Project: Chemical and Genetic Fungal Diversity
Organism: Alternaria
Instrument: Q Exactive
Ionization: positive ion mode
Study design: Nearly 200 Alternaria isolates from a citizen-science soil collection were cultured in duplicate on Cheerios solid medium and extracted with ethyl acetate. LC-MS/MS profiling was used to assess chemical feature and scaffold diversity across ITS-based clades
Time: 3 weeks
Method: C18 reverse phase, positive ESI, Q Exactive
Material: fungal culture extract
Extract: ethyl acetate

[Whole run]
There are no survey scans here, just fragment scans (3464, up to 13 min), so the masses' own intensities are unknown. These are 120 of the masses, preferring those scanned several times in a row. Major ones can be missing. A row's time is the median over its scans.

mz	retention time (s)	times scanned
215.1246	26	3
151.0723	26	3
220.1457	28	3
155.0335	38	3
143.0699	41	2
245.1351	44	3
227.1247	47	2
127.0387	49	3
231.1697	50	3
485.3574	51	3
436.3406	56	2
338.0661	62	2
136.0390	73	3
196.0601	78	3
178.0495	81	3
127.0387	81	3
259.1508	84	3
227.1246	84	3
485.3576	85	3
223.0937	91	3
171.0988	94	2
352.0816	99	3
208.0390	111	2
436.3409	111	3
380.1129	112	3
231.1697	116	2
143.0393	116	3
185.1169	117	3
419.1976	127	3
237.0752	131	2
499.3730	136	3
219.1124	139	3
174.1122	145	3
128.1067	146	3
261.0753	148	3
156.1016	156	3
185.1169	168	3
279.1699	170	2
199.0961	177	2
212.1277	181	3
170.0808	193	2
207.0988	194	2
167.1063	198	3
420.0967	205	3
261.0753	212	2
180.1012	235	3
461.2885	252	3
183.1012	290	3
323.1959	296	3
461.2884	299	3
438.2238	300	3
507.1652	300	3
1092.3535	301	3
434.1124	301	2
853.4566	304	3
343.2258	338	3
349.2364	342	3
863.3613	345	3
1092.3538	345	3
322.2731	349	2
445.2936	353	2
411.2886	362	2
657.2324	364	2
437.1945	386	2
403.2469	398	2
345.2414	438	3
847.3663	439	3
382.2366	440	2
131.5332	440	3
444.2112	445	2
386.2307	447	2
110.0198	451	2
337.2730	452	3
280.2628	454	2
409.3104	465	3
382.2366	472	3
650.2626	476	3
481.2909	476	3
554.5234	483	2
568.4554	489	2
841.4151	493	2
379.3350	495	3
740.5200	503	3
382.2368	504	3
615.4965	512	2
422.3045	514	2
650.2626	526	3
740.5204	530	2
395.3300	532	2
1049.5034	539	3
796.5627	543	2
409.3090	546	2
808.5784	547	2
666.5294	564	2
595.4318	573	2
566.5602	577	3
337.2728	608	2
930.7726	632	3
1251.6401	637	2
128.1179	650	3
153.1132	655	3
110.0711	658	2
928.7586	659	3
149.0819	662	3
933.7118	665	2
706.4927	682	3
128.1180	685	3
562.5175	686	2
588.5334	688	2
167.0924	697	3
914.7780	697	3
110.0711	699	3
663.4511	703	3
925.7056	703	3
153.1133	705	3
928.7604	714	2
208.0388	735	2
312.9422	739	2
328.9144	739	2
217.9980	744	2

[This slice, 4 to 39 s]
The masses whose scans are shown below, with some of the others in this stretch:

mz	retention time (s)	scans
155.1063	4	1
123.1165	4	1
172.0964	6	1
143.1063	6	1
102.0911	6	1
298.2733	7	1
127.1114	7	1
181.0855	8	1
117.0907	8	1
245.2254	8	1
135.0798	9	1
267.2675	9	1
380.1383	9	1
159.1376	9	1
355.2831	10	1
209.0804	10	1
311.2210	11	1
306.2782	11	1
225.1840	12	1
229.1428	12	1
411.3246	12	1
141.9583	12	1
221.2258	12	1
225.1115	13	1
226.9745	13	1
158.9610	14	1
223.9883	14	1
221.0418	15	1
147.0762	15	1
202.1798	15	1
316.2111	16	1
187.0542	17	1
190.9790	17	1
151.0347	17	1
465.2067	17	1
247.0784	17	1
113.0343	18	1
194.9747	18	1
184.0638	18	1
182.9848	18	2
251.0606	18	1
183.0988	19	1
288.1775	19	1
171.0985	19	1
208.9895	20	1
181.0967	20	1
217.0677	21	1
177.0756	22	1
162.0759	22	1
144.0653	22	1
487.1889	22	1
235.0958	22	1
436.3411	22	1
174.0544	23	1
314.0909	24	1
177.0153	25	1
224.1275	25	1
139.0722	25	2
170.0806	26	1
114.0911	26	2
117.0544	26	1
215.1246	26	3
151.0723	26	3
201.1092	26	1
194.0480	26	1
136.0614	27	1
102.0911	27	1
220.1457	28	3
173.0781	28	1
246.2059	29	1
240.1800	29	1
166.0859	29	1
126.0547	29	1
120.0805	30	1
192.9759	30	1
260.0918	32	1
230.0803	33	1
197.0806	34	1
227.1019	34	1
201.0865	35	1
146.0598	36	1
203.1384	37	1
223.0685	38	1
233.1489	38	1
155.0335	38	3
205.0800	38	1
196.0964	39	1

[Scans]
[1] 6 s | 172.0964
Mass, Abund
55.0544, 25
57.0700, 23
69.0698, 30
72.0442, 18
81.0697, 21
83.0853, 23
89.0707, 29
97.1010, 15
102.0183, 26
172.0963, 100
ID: Likely formula C8H13NO3 ([M+H]+, ion C8H14NO3+). (p = 0.83).
Peaks:
  m/z 55.0544 C4H7+
  m/z 57.0700 C4H9+
  m/z 69.0698 C5H9+
  m/z 72.0442 C3H6NO+
  m/z 81.0697 C6H9+
  m/z 83.0853 C6H11+
  m/z 97.1010 C7H13+
  m/z 102.0183 C3H4NO3+
  m/z 172.0963 C8H14NO3+ precursor

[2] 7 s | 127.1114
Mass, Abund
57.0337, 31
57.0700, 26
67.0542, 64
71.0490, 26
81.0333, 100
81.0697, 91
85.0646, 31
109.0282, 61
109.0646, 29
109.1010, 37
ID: Likely formula C8H14O ([M+H]+, ion C8H15O+). (p = 0.98).
Peaks:
  m/z 57.0337 C3H5O+
  m/z 57.0700 C4H9+
  m/z 67.0542 C5H7+
  m/z 71.0490 C4H7O+
  m/z 81.0697 C6H9+
  m/z 85.0646 C5H9O+
  m/z 109.1010 C8H13+

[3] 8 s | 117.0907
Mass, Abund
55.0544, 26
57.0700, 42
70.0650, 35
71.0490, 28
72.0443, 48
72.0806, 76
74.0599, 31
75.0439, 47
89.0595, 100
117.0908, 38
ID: Neutral losses: C2H4 to 89.0595, C3H6 to 75.0439, C2H6O to 71.0490, C2H4O2 to 57.0700. By mass alone: 89.0595 C4H9O2+, 75.0439 C3H7O2+, 74.0599 C3H8NO+, 72.0806 C4H10N+, 72.0443 C3H6NO+, 71.0490 C4H7O+, 70.0650 C4H8N+, 57.0700 C4H9+, 55.0544 C4H7+. Commonly read as 89.0595 (polyethylene glycol unit), 70.0650 (proline immonium), though other structures fit.

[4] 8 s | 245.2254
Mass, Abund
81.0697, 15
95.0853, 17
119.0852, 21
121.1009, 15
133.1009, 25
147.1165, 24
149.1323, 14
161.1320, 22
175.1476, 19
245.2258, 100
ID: By mass alone: 161.1320 C12H17+, 149.1323 C11H17+, 147.1165 C11H15+, 133.1009 C10H13+, 121.1009 C9H13+, 119.0852 C9H11+, 95.0853 C7H11+, 81.0697 C6H9+.

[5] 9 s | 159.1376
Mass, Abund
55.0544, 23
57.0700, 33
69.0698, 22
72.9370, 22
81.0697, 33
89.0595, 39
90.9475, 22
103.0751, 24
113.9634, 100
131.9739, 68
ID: Likely formula C9H18O2 ([M+H]+, ion C9H19O2+).

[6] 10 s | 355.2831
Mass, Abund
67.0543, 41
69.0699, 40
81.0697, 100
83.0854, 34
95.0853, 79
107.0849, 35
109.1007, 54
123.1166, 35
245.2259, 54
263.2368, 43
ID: Likely formula C21H38O4 ([M+H]+, ion C21H39O4+). (p = 0.96).
Peaks:
  m/z 67.0543 C5H7+
  m/z 69.0699 C5H9+
  m/z 81.0697 C6H9+
  m/z 83.0854 C6H11+
  m/z 95.0853 C7H11+
  m/z 107.0849 C8H11+
  m/z 109.1007 C8H13+
  m/z 123.1166 C9H15+
  m/z 245.2259 C18H29+
  m/z 263.2368 C18H31O+

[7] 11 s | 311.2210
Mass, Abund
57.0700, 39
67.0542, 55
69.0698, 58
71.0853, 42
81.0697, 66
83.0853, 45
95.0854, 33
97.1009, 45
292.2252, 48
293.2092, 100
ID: Ion formula C18H31O4+; adduct and structure open. (p = 1.00).
Peaks:
  m/z 57.0700 C4H9+
  m/z 67.0542 C5H7+
  m/z 69.0698 C5H9+
  m/z 71.0853 C5H11+
  m/z 81.0697 C6H9+
  m/z 83.0853 C6H11+
  m/z 95.0854 C7H11+
  m/z 97.1009 C7H13+

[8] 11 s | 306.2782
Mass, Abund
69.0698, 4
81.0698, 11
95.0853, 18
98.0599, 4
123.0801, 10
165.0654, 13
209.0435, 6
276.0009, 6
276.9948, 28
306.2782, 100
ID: Tentative composition C20H36NO+.

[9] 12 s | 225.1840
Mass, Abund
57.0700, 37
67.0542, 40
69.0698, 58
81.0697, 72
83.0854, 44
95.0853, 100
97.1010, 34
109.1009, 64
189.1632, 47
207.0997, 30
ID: Ion formula C14H25O2+; adduct and structure open. (p = 1.00).
Peaks:
  m/z 57.0700 C4H9+
  m/z 67.0542 C5H7+
  m/z 69.0698 C5H9+
  m/z 81.0697 C6H9+
  m/z 83.0854 C6H11+
  m/z 95.0853 C7H11+
  m/z 97.1010 C7H13+
  m/z 109.1009 C8H13+
  m/z 189.1632 C14H21+

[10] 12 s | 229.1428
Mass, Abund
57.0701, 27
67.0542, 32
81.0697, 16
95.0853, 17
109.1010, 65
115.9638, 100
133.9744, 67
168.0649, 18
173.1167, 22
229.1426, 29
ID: Likely formula C12H20O4 ([M+H]+, ion C12H21O4+). (p = 0.79).
Peaks:
  m/z 57.0701 C4H9+
  m/z 67.0542 C5H7+
  m/z 81.0697 C6H9+
  m/z 95.0853 C7H11+
  m/z 109.1010 C8H13+
  m/z 173.1167 C9H17O3+
  m/z 229.1426 C12H21O4+ precursor

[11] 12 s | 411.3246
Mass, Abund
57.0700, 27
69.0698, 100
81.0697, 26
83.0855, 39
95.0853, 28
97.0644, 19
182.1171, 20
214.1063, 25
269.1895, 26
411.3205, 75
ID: Formula candidates: C28H43O2+, score 0.82. Under C28H43O2+: assigned product ions: 269.1895 C19H25O+, 97.0644 C6H9O+, 95.0853 C7H11+, 83.0855 C6H11+, 81.0697 C6H9+, 69.0698 C5H9+, 57.0700 C4H9+. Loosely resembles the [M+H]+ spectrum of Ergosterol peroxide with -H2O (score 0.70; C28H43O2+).

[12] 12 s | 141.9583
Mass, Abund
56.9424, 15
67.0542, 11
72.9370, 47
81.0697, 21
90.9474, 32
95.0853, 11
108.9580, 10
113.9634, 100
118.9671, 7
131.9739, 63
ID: Likely inorganic or metal-containing ion. (p = 0.80)

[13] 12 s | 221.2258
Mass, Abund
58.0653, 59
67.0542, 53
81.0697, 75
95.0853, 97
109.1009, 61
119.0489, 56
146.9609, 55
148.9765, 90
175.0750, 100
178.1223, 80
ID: Ion formula C16H29+; adduct and structure open. A better scan would help confirm this. Some main peaks are unassigned, so the spectrum may be mixed.

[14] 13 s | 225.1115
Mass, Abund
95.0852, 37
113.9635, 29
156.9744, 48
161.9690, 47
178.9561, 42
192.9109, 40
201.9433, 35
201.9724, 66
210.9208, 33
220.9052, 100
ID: Tentative composition C12H17O4+. Some main peaks are unassigned, so the spectrum may be mixed.

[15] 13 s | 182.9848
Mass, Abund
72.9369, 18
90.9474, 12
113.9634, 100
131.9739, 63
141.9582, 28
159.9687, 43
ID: Likely inorganic or metal-containing ion. (p = 0.80)

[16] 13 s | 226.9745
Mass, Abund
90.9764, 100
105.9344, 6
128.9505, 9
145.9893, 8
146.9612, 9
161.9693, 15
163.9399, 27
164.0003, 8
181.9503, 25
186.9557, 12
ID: Likely inorganic or metal-containing ion. (p = 0.80)

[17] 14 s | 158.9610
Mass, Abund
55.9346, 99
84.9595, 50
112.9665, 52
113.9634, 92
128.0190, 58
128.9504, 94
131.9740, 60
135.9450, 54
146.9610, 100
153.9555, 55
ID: Likely inorganic or metal-containing ion. (p = 0.80)

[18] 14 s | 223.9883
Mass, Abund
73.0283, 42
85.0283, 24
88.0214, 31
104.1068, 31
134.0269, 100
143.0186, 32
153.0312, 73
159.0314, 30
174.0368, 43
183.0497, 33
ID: Likely inorganic or metal-containing ion. A better scan would help confirm this. (p = 0.71)

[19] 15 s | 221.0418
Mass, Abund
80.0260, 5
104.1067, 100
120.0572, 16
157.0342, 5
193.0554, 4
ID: Tentative composition C6H14KO6+. Another ion of the same compound would help confirm this. Some main peaks are unassigned, so the spectrum may be mixed.

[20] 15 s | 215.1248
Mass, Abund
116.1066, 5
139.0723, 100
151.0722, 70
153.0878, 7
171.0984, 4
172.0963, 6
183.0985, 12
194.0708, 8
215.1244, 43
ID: Tentatively 2-N,4-N-bis(methoxymethyl)-1,3,5-triazine-2,4,6-triamine, COCNc1nc(N)nc(NCOC)n1 (C7H14N6O2, [M+H]+). (p = 0.67). Likely class: Triazines.
Ranked candidates for C7H14N6O2 [M+H]+:
  2-N,4-N-bis(methoxymethyl)-1,3,5-triazine-2,4,6-triamine, COCNc1nc(N)nc(NCOC)n1 0.67
  2-N,2-N-bis(methoxymethyl)-1,3,5-triazine-2,4,6-triamine, COCN(COC)c1nc(N)nc(N)n1 0.10
  something else 0.23
Peaks:
  m/z 183.0985 C6H11N6O+
  m/z 215.1244 C7H15N6O2+ precursor

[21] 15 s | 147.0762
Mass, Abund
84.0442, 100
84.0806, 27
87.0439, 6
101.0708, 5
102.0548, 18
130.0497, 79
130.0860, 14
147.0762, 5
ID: Level 2: Glutamine | C5H10N2O3 | [M+H]+ | NC(=O)CCC(N)C(=O)O. Compound class: Organic acids and derivatives / Carboxylic acids and derivatives.
Peaks:
  m/z 84.0442 C4H6NO+
  m/z 101.0708 C4H9N2O+
  m/z 102.0548 C4H8NO2+
  m/z 130.0497 C5H8NO3+
  m/z 147.0762 C5H11N2O3+ precursor

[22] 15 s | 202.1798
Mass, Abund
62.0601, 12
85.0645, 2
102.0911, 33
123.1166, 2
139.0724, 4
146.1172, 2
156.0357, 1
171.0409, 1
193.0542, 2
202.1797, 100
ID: Likely 4-Hydroxy-1-(2-hydroxyethyl)-2,2,6,6-tetramethylpiperidine, CC1(C)CC(O)CC(C)(C)N1CCO (C11H23NO2, [M+H]+). (p = 0.76). Likely class: Piperidines.
Ranked candidates for C11H23NO2 [M+H]+:
  4-Hydroxy-1-(2-hydroxyethyl)-2,2,6,6-tetramethylpiperidine, CC1(C)CC(O)CC(C)(C)N1CCO 0.76
  1-(2-hydroxyethyl)-2,2,5,6-tetramethylpiperidin-4-ol, CC1C(O)CC(C)(C)N(CCO)C1C 0.04
  1-(2-hydroxyethyl)-2,2,5,5-tetramethylpiperidin-4-ol, CC1(C)CN(CCO)C(C)(C)CC1O 0.04
  something else 0.16
Peaks:
  m/z 62.0601 C2H8NO+
  m/z 85.0645 C5H9O+
  m/z 102.0911 C5H12NO+
  m/z 123.1166 C9H15+
  m/z 146.1172 C7H16NO2+
  m/z 202.1797 C11H24NO2+ precursor

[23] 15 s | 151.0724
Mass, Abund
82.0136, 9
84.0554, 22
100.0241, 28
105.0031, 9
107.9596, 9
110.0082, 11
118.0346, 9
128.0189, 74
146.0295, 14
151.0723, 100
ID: By mass alone: 84.0554 C3H6N3+.

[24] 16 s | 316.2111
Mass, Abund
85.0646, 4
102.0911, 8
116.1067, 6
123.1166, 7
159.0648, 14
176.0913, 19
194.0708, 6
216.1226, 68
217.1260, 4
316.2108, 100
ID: Tentatively COC(=O)CCC(=O)OCCN1C(C)(C)CC(O)CC1(C)C (C16H29NO5, [M+H]+). (p = 0.63).
Ranked candidates for C16H29NO5 [M+H]+:
  COC(=O)CCC(=O)OCCN1C(C)(C)CC(O)CC1(C)C 0.63
  C=C(CC(=O)OC)OOCCN1C(C)(C)CC(O)CC1(C)C 0.06
  COC(=O)CCC(=O)OCCN1C(C)(C)CCC(O)C1(C)C 0.03
  something else 0.28
Peaks:
  m/z 85.0646 C5H9O+
  m/z 102.0911 C5H12NO+
  m/z 116.1067 C6H14NO+
  m/z 123.1166 C9H15+
  m/z 159.0648 C7H11O4+
  m/z 176.0913 C7H14NO4+
  m/z 216.1226 C10H18NO4+
  m/z 316.2108 C16H30NO5+ precursor

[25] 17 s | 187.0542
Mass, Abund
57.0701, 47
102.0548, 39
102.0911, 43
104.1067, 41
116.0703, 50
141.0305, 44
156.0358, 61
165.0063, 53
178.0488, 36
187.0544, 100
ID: By mass alone: 102.0548 C4H8NO2+, 57.0701 C4H9+.

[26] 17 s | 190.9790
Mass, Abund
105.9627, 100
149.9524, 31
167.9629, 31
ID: Likely inorganic or metal-containing ion. (p = 0.80)

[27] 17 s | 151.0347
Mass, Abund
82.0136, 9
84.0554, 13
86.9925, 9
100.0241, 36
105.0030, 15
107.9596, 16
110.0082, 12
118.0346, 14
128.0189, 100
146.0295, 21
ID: Reads as magnesium adduct ion (MgC5H7N2O2+). (p = 0.79)

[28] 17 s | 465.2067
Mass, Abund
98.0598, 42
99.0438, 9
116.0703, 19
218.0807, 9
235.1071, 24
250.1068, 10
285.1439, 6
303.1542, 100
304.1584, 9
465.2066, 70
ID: [M+H]+ of C19H32N2O11; a weak lead is COC1=C(NC(CCC(N)=O)COC2OC(CO)C(O)C(O)C2O)CC(O)(CO)CC1=O or something close to it. (p = 0.52).
Ranked candidates for C19H32N2O11 [M+H]+:
  COC1=C(NC(CCC(N)=O)COC2OC(CO)C(O)C(O)C2O)CC(O)(CO)CC1=O 0.26
  COC1=C(NC(CCC(N)=O)COC2C(CO)OC(O)C(O)C2O)CC(O)(CO)CC1=O 0.13
  something else 0.61
Peaks:
  m/z 98.0598 C5H8NO+
  m/z 99.0438 C5H7O2+
  m/z 116.0703 C5H10NO2+
  m/z 218.0807 C12H12NO3+
  m/z 235.1071 C12H15N2O3+
  m/z 250.1068 C13H16NO4+
  m/z 285.1439 C13H21N2O5+
  m/z 303.1542 C13H23N2O6+
  m/z 465.2066 C19H33N2O11+ precursor

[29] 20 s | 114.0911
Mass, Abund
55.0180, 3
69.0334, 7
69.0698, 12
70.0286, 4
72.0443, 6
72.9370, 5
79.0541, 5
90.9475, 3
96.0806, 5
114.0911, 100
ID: Ion formula C6H12NO+; adduct and structure open. (p = 1.00).
Peaks:
  m/z 55.0180 C3H3O+
  m/z 69.0334 C4H5O+
  m/z 69.0698 C5H9+
  m/z 70.0286 C3H4NO+
  m/z 72.0443 C3H6NO+
  m/z 79.0541 C6H7+
  m/z 96.0806 C6H10N+
  m/z 114.0911 C6H12NO+ precursor

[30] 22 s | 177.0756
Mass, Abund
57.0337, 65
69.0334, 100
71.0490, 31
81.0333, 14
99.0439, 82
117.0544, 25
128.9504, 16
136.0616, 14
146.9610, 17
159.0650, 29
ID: Ion formula C7H13O5+; adduct and structure open. (p = 1.00).
Peaks:
  m/z 57.0337 C3H5O+
  m/z 69.0334 C4H5O+
  m/z 71.0490 C4H7O+
  m/z 81.0333 C5H5O+
  m/z 99.0439 C5H7O2+
  m/z 117.0544 C5H9O3+
  m/z 159.0650 C7H11O4+

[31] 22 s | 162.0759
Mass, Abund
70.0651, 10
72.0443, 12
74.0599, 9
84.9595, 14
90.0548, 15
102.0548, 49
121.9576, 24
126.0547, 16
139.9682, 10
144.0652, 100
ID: Likely formula C6H11NO4 ([M+H]+, ion C6H12NO4+). (p = 0.90).
Peaks:
  m/z 70.0651 C4H8N+
  m/z 72.0443 C3H6NO+
  m/z 74.0599 C3H8NO+
  m/z 90.0548 C3H8NO2+
  m/z 102.0548 C4H8NO2+
  m/z 126.0547 C6H8NO2+
  m/z 144.0652 C6H10NO3+

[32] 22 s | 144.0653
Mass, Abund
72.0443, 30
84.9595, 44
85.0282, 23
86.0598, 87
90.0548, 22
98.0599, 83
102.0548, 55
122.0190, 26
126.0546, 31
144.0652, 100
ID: Elutes with scan 31, and together they fit one molecule, C6H11NO4, as [M+H]+ there and [M+H-H2O]+ here. The ion is then C6H10NO3+.
Peaks:
  m/z 72.0443 C3H6NO+
  m/z 85.0282 C4H5O2+
  m/z 86.0598 C4H8NO+
  m/z 90.0548 C3H8NO2+
  m/z 98.0599 C5H8NO+
  m/z 102.0548 C4H8NO2+
  m/z 126.0546 C6H8NO2+
  m/z 144.0652 C6H10NO3+ precursor

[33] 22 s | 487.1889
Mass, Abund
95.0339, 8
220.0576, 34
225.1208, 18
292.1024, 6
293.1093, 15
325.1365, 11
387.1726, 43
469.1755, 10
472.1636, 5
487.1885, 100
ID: Elutes with scan 28, and together they fit one molecule, C19H32N2O11, as [M+H]+ there and [M+Na]+ here. That would make the ion C19H32N2NaO11+.
Peaks:
  m/z 95.0339 C2H7O4+
  m/z 220.0576 C9H11NNaO4+
  m/z 225.1208 C9H18N2NaO3+
  m/z 292.1024 C11H18NO8+
  m/z 293.1093 C12H18N2NaO5+
  m/z 325.1365 C13H22N2NaO6+
  m/z 387.1726 C15H28N2NaO8+
  m/z 487.1885 C19H32N2NaO11+ precursor

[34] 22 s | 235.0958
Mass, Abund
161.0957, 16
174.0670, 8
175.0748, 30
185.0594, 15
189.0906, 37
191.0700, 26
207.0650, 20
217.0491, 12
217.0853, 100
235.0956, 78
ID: Likely formula C13H14O4 ([M+H]+, ion C13H15O4+). (p = 0.81).
Peaks:
  m/z 161.0957 C11H13O+
  m/z 175.0748 C11H11O2+
  m/z 185.0594 C12H9O2+
  m/z 189.0906 C12H13O2+
  m/z 191.0700 C11H11O3+
  m/z 207.0650 C11H11O4+
  m/z 217.0853 C13H13O3+
  m/z 235.0956 C13H15O4+ precursor

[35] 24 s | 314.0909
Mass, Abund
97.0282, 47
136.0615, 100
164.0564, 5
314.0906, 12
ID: [M+H]+, C11H15N5O4S, CS(=O)CC1OC(n2cnc3c(N)ncnc32)C(O)C1O, 5'-Deoxy-5'-(methylsulfinyl)adenosine [level 2] No standard was run, so an isomer is possible. Class: Nucleosides, nucleotides, and analogues > 5'-deoxyribonucleosides.
Peaks:
  m/z 97.0282 C5H5O2+
  m/z 136.0615 C5H6N5+ protonated adenine
  m/z 164.0564 C6H6N5O+
  m/z 314.0906 C11H16N5O4S+ precursor

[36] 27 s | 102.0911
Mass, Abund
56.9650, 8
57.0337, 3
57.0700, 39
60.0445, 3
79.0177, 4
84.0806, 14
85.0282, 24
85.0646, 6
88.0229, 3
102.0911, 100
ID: Ion formula C5H12NO+; adduct and structure open. (p = 1.00).
Peaks:
  m/z 57.0337 C3H5O+
  m/z 57.0700 C4H9+
  m/z 60.0445 C2H6NO+
  m/z 84.0806 C5H10N+
  m/z 85.0646 C5H9O+
  m/z 102.0911 C5H12NO+ precursor

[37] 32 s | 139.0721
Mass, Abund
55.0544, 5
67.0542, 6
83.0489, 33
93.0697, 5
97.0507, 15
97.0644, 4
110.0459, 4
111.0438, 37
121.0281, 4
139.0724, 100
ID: Ion formula C4H7N6+; adduct and structure open. A better scan would help confirm this.

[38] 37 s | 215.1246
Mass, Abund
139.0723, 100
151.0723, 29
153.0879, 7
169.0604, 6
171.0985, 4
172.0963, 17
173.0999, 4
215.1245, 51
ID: Tentative composition C7H15N6O2+. (p = 0.59).
Ranked candidates for C7H14N6O2 [M+H]+:
  2-N,4-N-bis(methoxymethyl)-1,3,5-triazine-2,4,6-triamine, COCNc1nc(N)nc(NCOC)n1 0.20
  2-N,2-N-bis(methoxymethyl)-1,3,5-triazine-2,4,6-triamine, COCN(COC)c1nc(N)nc(N)n1 0.09
  something else 0.71

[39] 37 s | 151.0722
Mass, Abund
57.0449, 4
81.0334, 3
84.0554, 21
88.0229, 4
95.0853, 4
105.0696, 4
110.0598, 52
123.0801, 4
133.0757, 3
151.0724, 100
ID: By mass alone: 110.0598 C6H8NO+, 95.0853 C7H11+, 84.0554 C3H6N3+, 81.0334 C5H5O+, 57.0449 C2H5N2+.

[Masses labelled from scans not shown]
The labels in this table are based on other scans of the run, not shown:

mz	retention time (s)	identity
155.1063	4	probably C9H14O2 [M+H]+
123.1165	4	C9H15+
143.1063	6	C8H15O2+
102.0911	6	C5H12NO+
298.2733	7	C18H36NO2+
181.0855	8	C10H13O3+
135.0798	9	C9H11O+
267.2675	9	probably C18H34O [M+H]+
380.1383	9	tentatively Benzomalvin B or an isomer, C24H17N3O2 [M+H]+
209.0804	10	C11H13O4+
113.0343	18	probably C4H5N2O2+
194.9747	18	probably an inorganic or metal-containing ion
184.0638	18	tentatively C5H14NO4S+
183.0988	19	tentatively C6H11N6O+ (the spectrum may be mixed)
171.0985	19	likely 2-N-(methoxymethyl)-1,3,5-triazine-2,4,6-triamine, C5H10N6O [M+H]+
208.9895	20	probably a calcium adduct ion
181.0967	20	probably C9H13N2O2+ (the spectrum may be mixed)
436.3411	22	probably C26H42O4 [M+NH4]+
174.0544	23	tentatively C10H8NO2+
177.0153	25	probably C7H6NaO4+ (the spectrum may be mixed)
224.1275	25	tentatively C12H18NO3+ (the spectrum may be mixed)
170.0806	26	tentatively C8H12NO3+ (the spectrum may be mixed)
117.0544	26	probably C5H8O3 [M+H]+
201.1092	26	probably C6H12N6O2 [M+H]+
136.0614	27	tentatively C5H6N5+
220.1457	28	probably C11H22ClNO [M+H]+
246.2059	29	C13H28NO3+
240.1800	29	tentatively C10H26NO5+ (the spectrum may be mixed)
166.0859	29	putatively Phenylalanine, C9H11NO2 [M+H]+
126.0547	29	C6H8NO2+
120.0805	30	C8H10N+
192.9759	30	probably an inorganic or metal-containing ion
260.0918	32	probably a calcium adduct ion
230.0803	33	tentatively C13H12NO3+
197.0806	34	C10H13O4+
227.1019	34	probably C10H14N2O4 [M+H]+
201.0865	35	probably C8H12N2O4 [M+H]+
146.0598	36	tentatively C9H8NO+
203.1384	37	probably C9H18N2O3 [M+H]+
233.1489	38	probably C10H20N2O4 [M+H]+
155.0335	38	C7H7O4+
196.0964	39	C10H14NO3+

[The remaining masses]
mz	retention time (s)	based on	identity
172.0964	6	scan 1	probably C8H13NO3 [M+H]+
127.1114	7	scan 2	probably C8H14O [M+H]+
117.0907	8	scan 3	unknown
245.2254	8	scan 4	unknown
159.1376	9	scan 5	probably C9H18O2 [M+H]+
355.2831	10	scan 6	probably C21H38O4 [M+H]+
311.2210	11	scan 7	C18H31O4+
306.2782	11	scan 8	tentatively C20H36NO+
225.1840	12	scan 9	C14H25O2+
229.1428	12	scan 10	probably C12H20O4 [M+H]+
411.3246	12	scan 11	unknown
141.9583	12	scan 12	probably an inorganic or metal-containing ion
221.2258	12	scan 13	probably C16H29+ (the spectrum may be mixed)
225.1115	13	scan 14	tentatively C12H17O4+ (the spectrum may be mixed)
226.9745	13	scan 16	probably an inorganic or metal-containing ion
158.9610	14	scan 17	probably an inorganic or metal-containing ion
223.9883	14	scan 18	probably an inorganic or metal-containing ion
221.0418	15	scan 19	tentatively C6H14KO6+ (the spectrum may be mixed)
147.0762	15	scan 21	putatively Glutamine, C5H10N2O3 [M+H]+
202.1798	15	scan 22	likely 4-Hydroxy-1-(2-hydroxyethyl)-2,2,6,6-tetramethylpiperidine, C11H23NO2 [M+H]+, usually a lab contaminant
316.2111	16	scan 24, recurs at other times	tentatively COC(=O)CCC(=O)OCCN1C(C)(C)CC(O)CC1(C)C, C16H29NO5 [M+H]+, usually a lab contaminant (perhaps background, or a peak's tail)
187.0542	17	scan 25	unknown
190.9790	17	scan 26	probably an inorganic or metal-containing ion
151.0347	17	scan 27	probably a magnesium adduct ion
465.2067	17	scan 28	tentatively COC1=C(NC(CCC(N)=O)COC2OC(CO)C(O)C(O)C2O)CC(O)(CO)CC1=O or an isomer, C19H32N2O11 [M+H]+
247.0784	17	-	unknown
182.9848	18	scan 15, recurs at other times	probably an inorganic or metal-containing ion (perhaps background, or a peak's tail)
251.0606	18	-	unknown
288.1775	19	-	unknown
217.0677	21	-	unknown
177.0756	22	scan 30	C7H13O5+
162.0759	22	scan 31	probably C6H11NO4 [M+H]+
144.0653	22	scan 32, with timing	probably [M+H-H2O]+ of the molecule that gives 162.0759 (C6H11NO4)
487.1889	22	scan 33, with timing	probably [M+Na]+ of the molecule that gives 465.2067 (C19H32N2O11)
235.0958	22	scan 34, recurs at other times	probably C13H14O4 [M+H]+ (perhaps background, or a peak's tail)
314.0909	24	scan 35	putatively 5'-Deoxy-5'-(methylsulfinyl)adenosine, C11H15N5O4S [M+H]+
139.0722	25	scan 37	probably C4H7N6+
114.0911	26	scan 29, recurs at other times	C6H12NO+ (perhaps background, or a peak's tail)
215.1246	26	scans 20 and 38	tentatively 2-N,4-N-bis(methoxymethyl)-1,3,5-triazine-2,4,6-triamine, C7H14N6O2 [M+H]+, usually a lab contaminant
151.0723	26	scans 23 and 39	unknown
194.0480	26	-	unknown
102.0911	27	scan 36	C5H12NO+
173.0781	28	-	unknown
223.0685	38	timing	probably [M+Na]+ of the molecule that gives 201.0865 (C8H12N2O4)
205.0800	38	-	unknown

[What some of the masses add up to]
- At 17 s, 2 masses probably come from one molecule, tentatively COC1=C(NC(CCC(N)=O)COC2OC(CO)C(O)C(O)C2O)CC(O)(CO)CC1=O or an isomer (C19H32N2O11): 465.2067 [M+H]+ and 487.1889 [M+Na]+.
- At 22 s, 2 masses probably come from one molecule, C6H11NO4: 162.0759 [M+H]+ and 144.0653 [M+H-H2O]+.
- At 35 s, 2 masses probably come from one molecule, C8H12N2O4: 201.0865 [M+H]+ and 223.0685 [M+Na]+.